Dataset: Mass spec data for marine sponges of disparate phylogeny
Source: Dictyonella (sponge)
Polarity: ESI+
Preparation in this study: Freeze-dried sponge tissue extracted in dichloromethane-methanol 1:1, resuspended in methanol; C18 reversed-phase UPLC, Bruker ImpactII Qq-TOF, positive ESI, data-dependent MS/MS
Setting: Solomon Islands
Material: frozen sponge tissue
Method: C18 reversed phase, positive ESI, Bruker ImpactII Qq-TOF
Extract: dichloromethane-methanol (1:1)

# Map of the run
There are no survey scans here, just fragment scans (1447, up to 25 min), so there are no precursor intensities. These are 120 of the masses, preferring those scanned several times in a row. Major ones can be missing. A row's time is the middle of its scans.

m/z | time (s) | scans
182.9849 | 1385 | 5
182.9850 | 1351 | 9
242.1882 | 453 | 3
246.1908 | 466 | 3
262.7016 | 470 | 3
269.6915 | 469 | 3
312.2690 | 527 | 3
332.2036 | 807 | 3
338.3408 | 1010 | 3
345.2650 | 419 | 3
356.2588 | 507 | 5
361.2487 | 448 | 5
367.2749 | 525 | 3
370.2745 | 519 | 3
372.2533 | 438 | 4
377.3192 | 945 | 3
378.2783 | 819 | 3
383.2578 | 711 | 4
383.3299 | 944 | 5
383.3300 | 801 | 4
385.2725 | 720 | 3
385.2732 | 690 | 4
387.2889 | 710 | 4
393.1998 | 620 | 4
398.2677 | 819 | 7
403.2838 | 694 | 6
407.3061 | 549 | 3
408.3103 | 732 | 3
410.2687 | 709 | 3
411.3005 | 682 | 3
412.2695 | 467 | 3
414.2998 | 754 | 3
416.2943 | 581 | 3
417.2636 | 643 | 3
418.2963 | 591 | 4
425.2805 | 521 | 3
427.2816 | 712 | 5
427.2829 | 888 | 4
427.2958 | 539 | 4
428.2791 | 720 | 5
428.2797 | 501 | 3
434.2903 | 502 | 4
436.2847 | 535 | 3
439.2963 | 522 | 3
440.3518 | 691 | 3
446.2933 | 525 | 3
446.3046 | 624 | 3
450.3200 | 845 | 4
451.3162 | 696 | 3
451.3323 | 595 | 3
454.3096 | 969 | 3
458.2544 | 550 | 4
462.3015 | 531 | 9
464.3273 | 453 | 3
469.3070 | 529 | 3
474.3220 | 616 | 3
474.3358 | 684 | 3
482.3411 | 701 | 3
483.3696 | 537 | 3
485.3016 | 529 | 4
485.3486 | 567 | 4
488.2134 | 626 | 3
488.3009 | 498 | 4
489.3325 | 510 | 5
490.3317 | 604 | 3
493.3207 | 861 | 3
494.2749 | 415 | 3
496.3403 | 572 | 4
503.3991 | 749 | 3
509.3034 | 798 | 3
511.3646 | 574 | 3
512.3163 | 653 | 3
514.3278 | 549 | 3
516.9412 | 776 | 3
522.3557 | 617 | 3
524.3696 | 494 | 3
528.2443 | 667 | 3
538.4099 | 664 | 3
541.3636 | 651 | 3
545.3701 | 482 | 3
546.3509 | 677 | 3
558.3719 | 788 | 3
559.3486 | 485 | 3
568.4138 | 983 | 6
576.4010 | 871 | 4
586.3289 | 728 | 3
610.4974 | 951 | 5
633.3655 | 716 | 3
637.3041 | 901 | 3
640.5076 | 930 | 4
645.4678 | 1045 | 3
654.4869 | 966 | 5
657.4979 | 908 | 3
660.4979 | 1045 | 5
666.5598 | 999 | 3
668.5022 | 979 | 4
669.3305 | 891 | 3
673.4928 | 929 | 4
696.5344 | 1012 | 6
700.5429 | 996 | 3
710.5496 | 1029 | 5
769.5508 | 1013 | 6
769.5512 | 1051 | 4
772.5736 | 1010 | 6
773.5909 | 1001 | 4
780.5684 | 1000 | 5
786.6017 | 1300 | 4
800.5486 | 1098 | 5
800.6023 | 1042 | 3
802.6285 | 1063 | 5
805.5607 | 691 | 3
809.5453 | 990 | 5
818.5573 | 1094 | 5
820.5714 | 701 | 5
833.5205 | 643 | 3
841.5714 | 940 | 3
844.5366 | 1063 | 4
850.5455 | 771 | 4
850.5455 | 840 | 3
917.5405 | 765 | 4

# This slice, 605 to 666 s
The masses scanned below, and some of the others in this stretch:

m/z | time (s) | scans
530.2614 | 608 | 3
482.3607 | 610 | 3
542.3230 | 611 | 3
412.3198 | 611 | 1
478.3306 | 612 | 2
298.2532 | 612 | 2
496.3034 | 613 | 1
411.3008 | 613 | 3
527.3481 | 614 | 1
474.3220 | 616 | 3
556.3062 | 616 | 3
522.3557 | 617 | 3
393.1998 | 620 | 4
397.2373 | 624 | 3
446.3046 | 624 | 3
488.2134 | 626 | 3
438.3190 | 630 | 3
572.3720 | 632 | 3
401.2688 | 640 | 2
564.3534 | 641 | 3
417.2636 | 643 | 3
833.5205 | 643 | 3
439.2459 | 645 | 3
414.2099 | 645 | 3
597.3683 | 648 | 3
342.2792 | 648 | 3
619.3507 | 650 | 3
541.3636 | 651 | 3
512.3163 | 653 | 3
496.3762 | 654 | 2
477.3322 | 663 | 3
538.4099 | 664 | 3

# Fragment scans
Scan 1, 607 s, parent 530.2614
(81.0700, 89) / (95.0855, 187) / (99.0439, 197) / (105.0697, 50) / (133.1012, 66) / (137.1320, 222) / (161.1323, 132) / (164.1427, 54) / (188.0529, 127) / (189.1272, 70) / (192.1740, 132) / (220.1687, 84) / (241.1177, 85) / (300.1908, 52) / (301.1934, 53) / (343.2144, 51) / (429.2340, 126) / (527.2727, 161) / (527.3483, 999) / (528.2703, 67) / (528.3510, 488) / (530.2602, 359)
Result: Small ions: 161.1323 C12H17+, 133.1012 C10H13+, 105.0697 C8H9+, 95.0855 C7H11+, 81.0700 C6H9+.

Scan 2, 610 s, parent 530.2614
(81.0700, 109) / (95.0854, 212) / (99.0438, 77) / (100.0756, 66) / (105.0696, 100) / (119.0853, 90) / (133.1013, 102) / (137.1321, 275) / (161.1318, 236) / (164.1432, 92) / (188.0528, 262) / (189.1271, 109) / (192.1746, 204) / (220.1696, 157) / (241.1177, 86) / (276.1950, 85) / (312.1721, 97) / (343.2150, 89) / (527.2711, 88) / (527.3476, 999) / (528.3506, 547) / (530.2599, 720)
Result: Small ions: 164.1432 C11H18N+, 133.1013 C10H13+, 119.0853 C9H11+, 105.0696 C8H9+, 95.0854 C7H11+, 81.0700 C6H9+.

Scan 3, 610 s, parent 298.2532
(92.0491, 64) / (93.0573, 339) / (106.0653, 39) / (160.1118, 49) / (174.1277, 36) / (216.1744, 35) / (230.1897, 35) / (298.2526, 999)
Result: C21H32N+; most likely C21H31N as [M+H]+. No structure assigned. (p = 0.92).
Fragment ions:
  92.0491 C6H6N+
  106.0653 C7H8N+
  160.1118 C11H14N+
  174.1277 C12H16N+
  216.1744 C15H22N+ (C6H10 lost)
  230.1897 C16H24N+ (C5H8 lost)
  298.2526 precursor
Candidates for C21H31N [M+H]+, with the chance of each:
  0.17 CC(=CCCc1cccnc1)CCC1=C(C)CCCC1(C)C
  0.16 CC(C)=CCCC(C)=CCCC(C)=CCCc1cccnc1 (in silico)
  0.67 none of these

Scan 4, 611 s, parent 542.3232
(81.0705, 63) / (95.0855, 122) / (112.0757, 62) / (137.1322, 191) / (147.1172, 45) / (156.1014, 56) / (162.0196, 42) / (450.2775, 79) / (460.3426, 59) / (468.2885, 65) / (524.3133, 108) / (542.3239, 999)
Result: Neutral losses: H2O to 524.3133. Tentative formulas, best first: C28H49NO7P+, score 0.61; C35H44NO4+, score 0.27; C26H50NNaO7P+, score 0.11. If right, neutral C28H48NO7P, [M+H]+. Under C28H49NO7P+: fragments: 524.3133 C28H47NO6P+, 468.2885 C25H43NO5P+, 460.3426 C28H46NO4+, 450.2775 C25H41NO4P+, 156.1014 C8H14NO2+, 147.1172 C11H15+, 112.0757 C6H10NO+, 95.0855 C7H11+, 81.0705 C6H9+.

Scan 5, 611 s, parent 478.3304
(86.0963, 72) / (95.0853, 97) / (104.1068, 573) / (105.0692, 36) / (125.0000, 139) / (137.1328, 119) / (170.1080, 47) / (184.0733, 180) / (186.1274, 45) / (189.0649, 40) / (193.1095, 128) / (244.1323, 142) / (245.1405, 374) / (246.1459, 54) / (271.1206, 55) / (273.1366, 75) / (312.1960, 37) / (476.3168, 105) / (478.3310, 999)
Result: C24H49NO6P+; most likely C24H48NO6P as [M+H]+. No structure assigned. (p = 0.71). Class: Glycerophospholipids.
Fragment ions:
  86.0963 C5H12N+
  95.0853 C7H11+
  104.1068 C5H14NO+
  105.0692 C8H9+
  125.0000 C2H6O4P+
  184.0733 C5H15NO4P+
  186.1274 C13H16N+
  478.3310 precursor

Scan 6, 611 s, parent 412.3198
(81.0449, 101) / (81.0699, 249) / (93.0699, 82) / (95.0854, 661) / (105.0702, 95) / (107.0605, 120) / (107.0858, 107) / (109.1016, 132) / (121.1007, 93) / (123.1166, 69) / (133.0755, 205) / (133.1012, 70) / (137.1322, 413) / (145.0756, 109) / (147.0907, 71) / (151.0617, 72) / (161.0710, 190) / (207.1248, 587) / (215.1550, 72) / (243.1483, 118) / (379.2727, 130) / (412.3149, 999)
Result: Best ion formula, uncertain: C27H42NO2+. (p = 0.51).
Fragment ions:
  81.0699 C6H9+
  93.0699 C7H9+
  95.0854 C7H11+
  105.0702 C8H9+
  107.0858 C8H11+
  109.1016 C8H13+
  121.1007 C9H13+
  123.1166 C9H15+
  133.1012 C10H13+

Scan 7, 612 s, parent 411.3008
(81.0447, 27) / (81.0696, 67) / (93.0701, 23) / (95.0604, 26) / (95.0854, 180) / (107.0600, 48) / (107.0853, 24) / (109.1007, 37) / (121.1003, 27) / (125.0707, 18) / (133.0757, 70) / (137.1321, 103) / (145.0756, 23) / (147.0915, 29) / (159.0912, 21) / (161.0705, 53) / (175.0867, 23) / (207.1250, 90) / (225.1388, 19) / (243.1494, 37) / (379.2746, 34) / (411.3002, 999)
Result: Neutral losses: CH4O to 379.2746. Small ions: 159.0912 C10H11N2+, 145.0756 C9H9N2+, 109.1007 C8H13+, 107.0853 C8H11+, 107.0600 C6H7N2+, 95.0854 C7H11+, 95.0604 C5H7N2+, 93.0701 C7H9+, 81.0696 C6H9+, 81.0447 C4H5N2+. Tentative formulas, best first: C26H39N2O2+, score 0.33.

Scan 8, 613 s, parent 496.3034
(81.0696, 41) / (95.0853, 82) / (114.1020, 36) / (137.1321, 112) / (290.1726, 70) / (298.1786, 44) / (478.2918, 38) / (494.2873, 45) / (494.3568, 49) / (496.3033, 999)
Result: C28H43NNaO5+; most likely C28H43NO5 as [M+Na]+. No structure assigned. This scan alone may not settle the call. (p = 0.77).
Fragment ions:
  81.0696 C6H9+
  95.0853 C7H11+
  478.2918 C28H41NNaO4+ (H2O lost)
  496.3033 precursor

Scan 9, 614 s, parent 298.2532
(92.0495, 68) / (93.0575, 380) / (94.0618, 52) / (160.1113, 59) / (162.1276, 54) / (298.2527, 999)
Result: C21H32N+; most likely C21H31N as [M+H]+. No structure assigned. (p = 0.82). Class: Pyridines and derivatives.
Fragment ions:
  92.0495 C6H6N+
  160.1113 C11H14N+
  162.1276 C11H16N+
  298.2527 precursor
Candidates for C21H31N [M+H]+, with the chance of each:
  0.49 CC(=CCCc1cccnc1)CCC1=C(C)CCCC1(C)C
  0.10 4-[5-(1-adamantyl)-3-methylpentyl]pyridine, CC(CCc1ccncc1)CCC12CC3CC(CC(C3)C1)C2
  0.09 4-[5-(1-adamantyl)-2-methylpentyl]pyridine, CC(CCCC12CC3CC(CC(C3)C1)C2)Cc1ccncc1
  0.32 none of these

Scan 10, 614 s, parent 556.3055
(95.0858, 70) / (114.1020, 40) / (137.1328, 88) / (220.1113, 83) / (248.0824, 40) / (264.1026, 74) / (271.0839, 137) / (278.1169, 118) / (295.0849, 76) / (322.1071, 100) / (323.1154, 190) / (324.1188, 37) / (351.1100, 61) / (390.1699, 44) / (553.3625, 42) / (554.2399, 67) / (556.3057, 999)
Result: Small ions: 95.0858 C7H11+.

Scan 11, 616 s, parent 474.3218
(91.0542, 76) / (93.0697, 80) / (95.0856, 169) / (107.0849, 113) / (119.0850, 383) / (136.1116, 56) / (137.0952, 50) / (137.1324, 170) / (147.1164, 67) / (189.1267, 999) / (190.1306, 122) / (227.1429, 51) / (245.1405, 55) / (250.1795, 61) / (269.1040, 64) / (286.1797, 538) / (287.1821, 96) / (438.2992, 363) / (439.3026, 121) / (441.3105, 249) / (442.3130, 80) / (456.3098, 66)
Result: Elutes with scan 8, and together they fit one molecule, C28H43NO5, as [M+Na]+ there and [M+H]+ here. So this ion is probably C28H44NO5+.
Fragment ions:
  91.0542 C7H7+
  93.0697 C7H9+
  95.0856 C7H11+
  107.0849 C8H11+
  119.0850 C9H11+
  136.1116 C9H14N+
  137.0952 C9H13O+
  147.1164 C11H15+
  189.1267 C13H17O+
  227.1429 C16H19O+
  250.1795 C15H24NO2+
  286.1797 C18H24NO2+
  438.2992 C28H40NO3+ (2 H2O lost)
  456.3098 C28H42NO4+ (H2O lost)

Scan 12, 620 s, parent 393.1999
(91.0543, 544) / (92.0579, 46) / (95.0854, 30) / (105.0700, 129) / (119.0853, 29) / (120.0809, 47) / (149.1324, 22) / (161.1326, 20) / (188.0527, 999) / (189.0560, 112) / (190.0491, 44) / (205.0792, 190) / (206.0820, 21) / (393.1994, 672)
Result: Best ion formula, uncertain: C24H29N2OS+. (p = 0.68).
Fragment ions:
  91.0543 C7H7+
  105.0700 C8H9+
  120.0809 C8H10N+
  188.0527 C11H10NS+
  205.0792 C11H13N2S+
  393.1994 precursor

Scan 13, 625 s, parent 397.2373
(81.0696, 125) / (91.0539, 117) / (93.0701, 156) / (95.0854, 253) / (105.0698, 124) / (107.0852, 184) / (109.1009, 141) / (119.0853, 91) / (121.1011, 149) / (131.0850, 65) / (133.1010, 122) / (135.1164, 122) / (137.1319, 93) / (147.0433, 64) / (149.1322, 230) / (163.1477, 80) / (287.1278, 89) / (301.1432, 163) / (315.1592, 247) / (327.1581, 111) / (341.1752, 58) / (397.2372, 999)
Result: Best ion formula, uncertain: C25H33O4+. (p = 0.65).
Fragment ions:
  81.0696 C6H9+
  91.0539 C7H7+
  93.0701 C7H9+
  95.0854 C7H11+
  105.0698 C8H9+
  107.0852 C8H11+
  109.1009 C8H13+
  119.0853 C9H11+
  121.1011 C9H13+
  131.0850 C10H11+
  133.1010 C10H13+
  135.1164 C10H15+
  147.0433 C9H7O2+
  149.1322 C11H17+
  163.1477 C12H19+
  287.1278 C17H19O4+
  301.1432 C18H21O4+ (C7H12 lost)
  315.1592 C19H23O4+ (C6H10 lost)
  327.1581 C20H23O4+ (C5H10 lost)
  341.1752 C21H25O4+ (C4H8 lost)
  397.2372 precursor

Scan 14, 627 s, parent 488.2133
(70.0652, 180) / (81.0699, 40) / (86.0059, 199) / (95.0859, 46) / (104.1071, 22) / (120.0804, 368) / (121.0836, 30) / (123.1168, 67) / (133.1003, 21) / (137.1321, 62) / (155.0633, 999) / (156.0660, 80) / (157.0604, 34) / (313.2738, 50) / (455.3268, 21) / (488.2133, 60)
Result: C26H35ClN3O2S+; most likely C26H34ClN3O2S as [M+H]+. No structure assigned. (p = 0.75). Class: Carboxylic acids and derivatives.
Fragment ions:
  70.0652 C4H8N+
  81.0699 C6H9+
  86.0059 C3H4NS+
  95.0859 C7H11+
  120.0804 C8H10N+
  123.1168 C9H15+
  488.2133 precursor

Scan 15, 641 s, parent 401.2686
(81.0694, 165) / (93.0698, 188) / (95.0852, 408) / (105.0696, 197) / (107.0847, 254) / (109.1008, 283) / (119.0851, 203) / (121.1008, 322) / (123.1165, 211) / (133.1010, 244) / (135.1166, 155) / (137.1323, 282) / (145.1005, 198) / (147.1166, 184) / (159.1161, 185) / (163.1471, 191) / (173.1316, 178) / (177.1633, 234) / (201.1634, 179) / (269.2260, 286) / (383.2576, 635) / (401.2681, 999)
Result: Ion formula C25H37O4+; adduct and structure open. (p = 1.00). Class: Prenol lipids.
Fragment ions:
  81.0694 C6H9+
  93.0698 C7H9+
  95.0852 C7H11+
  105.0696 C8H9+
  107.0847 C8H11+
  109.1008 C8H13+
  119.0851 C9H11+
  121.1008 C9H13+
  123.1165 C9H15+
  133.1010 C10H13+
  135.1166 C10H15+
  145.1005 C11H13+
  147.1166 C11H15+
  159.1161 C12H15+
  163.1471 C12H19+
  173.1316 C13H17+
  177.1633 C13H21+
  201.1634 C15H21+
  269.2260 C20H29+
  383.2576 C25H35O3+ (H2O lost)
  401.2681 precursor

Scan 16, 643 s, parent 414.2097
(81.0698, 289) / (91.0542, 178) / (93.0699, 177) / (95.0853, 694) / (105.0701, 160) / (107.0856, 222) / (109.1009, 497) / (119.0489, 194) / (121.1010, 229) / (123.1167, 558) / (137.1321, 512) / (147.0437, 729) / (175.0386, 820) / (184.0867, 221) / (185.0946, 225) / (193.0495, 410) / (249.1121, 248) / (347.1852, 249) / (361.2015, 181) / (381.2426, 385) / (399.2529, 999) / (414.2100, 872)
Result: Small ions: 123.1167 C9H15+, 121.1010 C9H13+, 109.1009 C8H13+, 107.0856 C8H11+, 105.0701 C8H9+, 95.0853 C7H11+, 93.0699 C7H9+, 91.0542 C7H7+, 81.0698 C6H9+. Possible markers: 91.0542 (benzyl or tropylium).

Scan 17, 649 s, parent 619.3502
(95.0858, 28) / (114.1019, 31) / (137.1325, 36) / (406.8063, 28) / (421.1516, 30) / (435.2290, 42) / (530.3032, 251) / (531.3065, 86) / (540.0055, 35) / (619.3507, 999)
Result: C30H52N4NaO6S+; most likely C30H52N4O6S as [M+Na]+. No structure assigned. Another ion of the same compound would help confirm this. (p = 0.77).
Fragment ions:
  95.0858 C7H11+
  114.1019 C5H12N3+
  421.1516 C17H26N4NaO5S+
  619.3507 precursor

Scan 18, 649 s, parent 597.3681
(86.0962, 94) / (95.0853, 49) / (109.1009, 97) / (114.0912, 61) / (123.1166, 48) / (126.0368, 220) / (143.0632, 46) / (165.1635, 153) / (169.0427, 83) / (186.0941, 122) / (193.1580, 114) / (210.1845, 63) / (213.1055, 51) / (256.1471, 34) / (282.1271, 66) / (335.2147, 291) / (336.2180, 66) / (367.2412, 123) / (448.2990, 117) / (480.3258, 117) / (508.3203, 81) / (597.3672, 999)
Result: Appears at about the same time as scan 17, and the two masses fit one molecule, C30H52N4O6S, as [M+Na]+ there and [M+H]+ here. The ion is then C30H53N4O6S+.
Fragment ions:
  86.0962 C5H12N+
  95.0853 C7H11+
  109.1009 C8H13+
  114.0912 C6H12NO+
  123.1166 C9H15+
  126.0368 C6H8NS+
  143.0632 C6H11N2S+
  165.1635 C12H21+
  169.0427 C7H9N2OS+
  186.0941 C9H16NOS+
  193.1580 C13H21O+
  210.1845 C13H24NO+
  213.1055 C10H17N2OS+
  256.1471 C12H22N3OS+
  367.2412 C20H35N2O2S+
  480.3258 C26H46N3O3S+
  508.3203 C27H46N3O4S+ (C3H7NO2 lost)
  597.3672 precursor
Candidates for C30H52N4O6S [M+H]+, with the chance of each:
  0.09 CCCC(CCC(C)C1OC(=O)C(C)NC(=O)C(C(C)C)N(C)C(=O)C2(C)CSC(=N2)C(C)NC(=O)C1(C)C)OC (in silico)
  0.05 CCCC(CCC(C)C1OC(=O)C(C)NC(=O)C(C(C)CC)NC(=O)C2(C)CSC(=N2)C(C)NC(=O)C1(C)C)OC (in silico)
  0.86 none of these

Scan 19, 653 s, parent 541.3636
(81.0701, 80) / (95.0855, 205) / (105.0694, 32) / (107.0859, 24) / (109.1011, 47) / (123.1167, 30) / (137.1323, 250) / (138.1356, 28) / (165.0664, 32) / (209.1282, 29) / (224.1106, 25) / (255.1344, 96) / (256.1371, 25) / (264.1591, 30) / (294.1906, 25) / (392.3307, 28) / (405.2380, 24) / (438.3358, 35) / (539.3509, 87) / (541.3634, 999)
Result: Best ion formula, uncertain: C32H49N2O5+. (p = 0.51).
Fragment ions:
  81.0701 C6H9+
  95.0855 C7H11+
  105.0694 C8H9+
  107.0859 C8H11+
  109.1011 C8H13+
  123.1167 C9H15+
  165.0664 C8H9N2O2+
  209.1282 C11H17N2O2+
  255.1344 C12H19N2O4+
  264.1591 C15H22NO3+
  392.3307 C28H42N+
  405.2380 C22H33N2O5+
  438.3358 C29H44NO2+
  541.3634 precursor

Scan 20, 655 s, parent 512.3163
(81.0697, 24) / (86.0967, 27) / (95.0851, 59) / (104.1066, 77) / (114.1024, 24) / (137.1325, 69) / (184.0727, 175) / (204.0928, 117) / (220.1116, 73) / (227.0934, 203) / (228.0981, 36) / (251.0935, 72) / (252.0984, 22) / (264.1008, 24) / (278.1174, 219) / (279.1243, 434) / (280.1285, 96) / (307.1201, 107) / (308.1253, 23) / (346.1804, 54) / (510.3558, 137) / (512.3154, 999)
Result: Small ions: 104.1066 C5H14NO+, 95.0851 C7H11+, 86.0967 C5H12N+, 81.0697 C6H9+. Possible markers: 104.1066 (choline).

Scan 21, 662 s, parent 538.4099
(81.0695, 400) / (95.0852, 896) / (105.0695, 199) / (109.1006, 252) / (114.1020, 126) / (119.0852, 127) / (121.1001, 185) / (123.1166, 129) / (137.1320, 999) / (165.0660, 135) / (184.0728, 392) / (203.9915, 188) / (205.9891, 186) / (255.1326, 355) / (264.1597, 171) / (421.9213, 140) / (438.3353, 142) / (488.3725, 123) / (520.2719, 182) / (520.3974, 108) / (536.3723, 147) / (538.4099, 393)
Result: Neutral losses: H2O to 520.3974. Small ions: 123.1166 C9H15+, 119.0852 C9H11+, 105.0695 C8H9+, 95.0852 C7H11+, 81.0695 C6H9+.

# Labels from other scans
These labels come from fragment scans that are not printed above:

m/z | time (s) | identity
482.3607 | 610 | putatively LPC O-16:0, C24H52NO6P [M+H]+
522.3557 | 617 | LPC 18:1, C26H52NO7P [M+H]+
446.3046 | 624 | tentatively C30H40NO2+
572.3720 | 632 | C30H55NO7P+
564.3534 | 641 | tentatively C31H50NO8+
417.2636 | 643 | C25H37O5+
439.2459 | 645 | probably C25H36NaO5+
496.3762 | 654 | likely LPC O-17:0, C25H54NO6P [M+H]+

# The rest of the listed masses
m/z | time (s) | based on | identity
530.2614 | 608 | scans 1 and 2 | unlabelled
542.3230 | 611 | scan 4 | unlabelled
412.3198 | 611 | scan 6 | tentatively C27H42NO2+
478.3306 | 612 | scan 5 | probably C24H48NO6P [M+H]+
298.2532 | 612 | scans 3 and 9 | probably C21H31N [M+H]+
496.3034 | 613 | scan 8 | probably C28H43NO5 [M+Na]+
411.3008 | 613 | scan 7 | unlabelled
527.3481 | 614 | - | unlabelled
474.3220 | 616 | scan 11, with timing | probably [M+H]+ of the molecule that gives 496.3034 (C28H43NO5)
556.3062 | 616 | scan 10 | unlabelled
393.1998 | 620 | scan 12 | tentatively C24H29N2OS+
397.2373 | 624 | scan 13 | tentatively C25H33O4+
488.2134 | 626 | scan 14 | probably C26H34ClN3O2S [M+H]+
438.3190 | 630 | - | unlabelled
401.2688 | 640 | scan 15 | C25H37O4+
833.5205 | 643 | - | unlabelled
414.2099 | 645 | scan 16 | unlabelled
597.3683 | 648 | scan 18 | probably C30H52N4O6S [M+H]+
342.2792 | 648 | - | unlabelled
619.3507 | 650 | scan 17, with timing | probably [M+Na]+ of the molecule that gives 597.3683 (C30H52N4O6S)
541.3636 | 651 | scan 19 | tentatively C32H49N2O5+
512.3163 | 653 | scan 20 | unlabelled
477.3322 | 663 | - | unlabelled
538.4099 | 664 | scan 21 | unlabelled

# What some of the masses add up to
- At 613 s, 2 masses probably come from one molecule, C28H43NO5: 496.3034 [M+Na]+ and 474.3220 [M+H]+.
- At 648 s, 2 masses probably come from one molecule, C30H52N4O6S: 597.3683 [M+H]+ and 619.3507 [M+Na]+.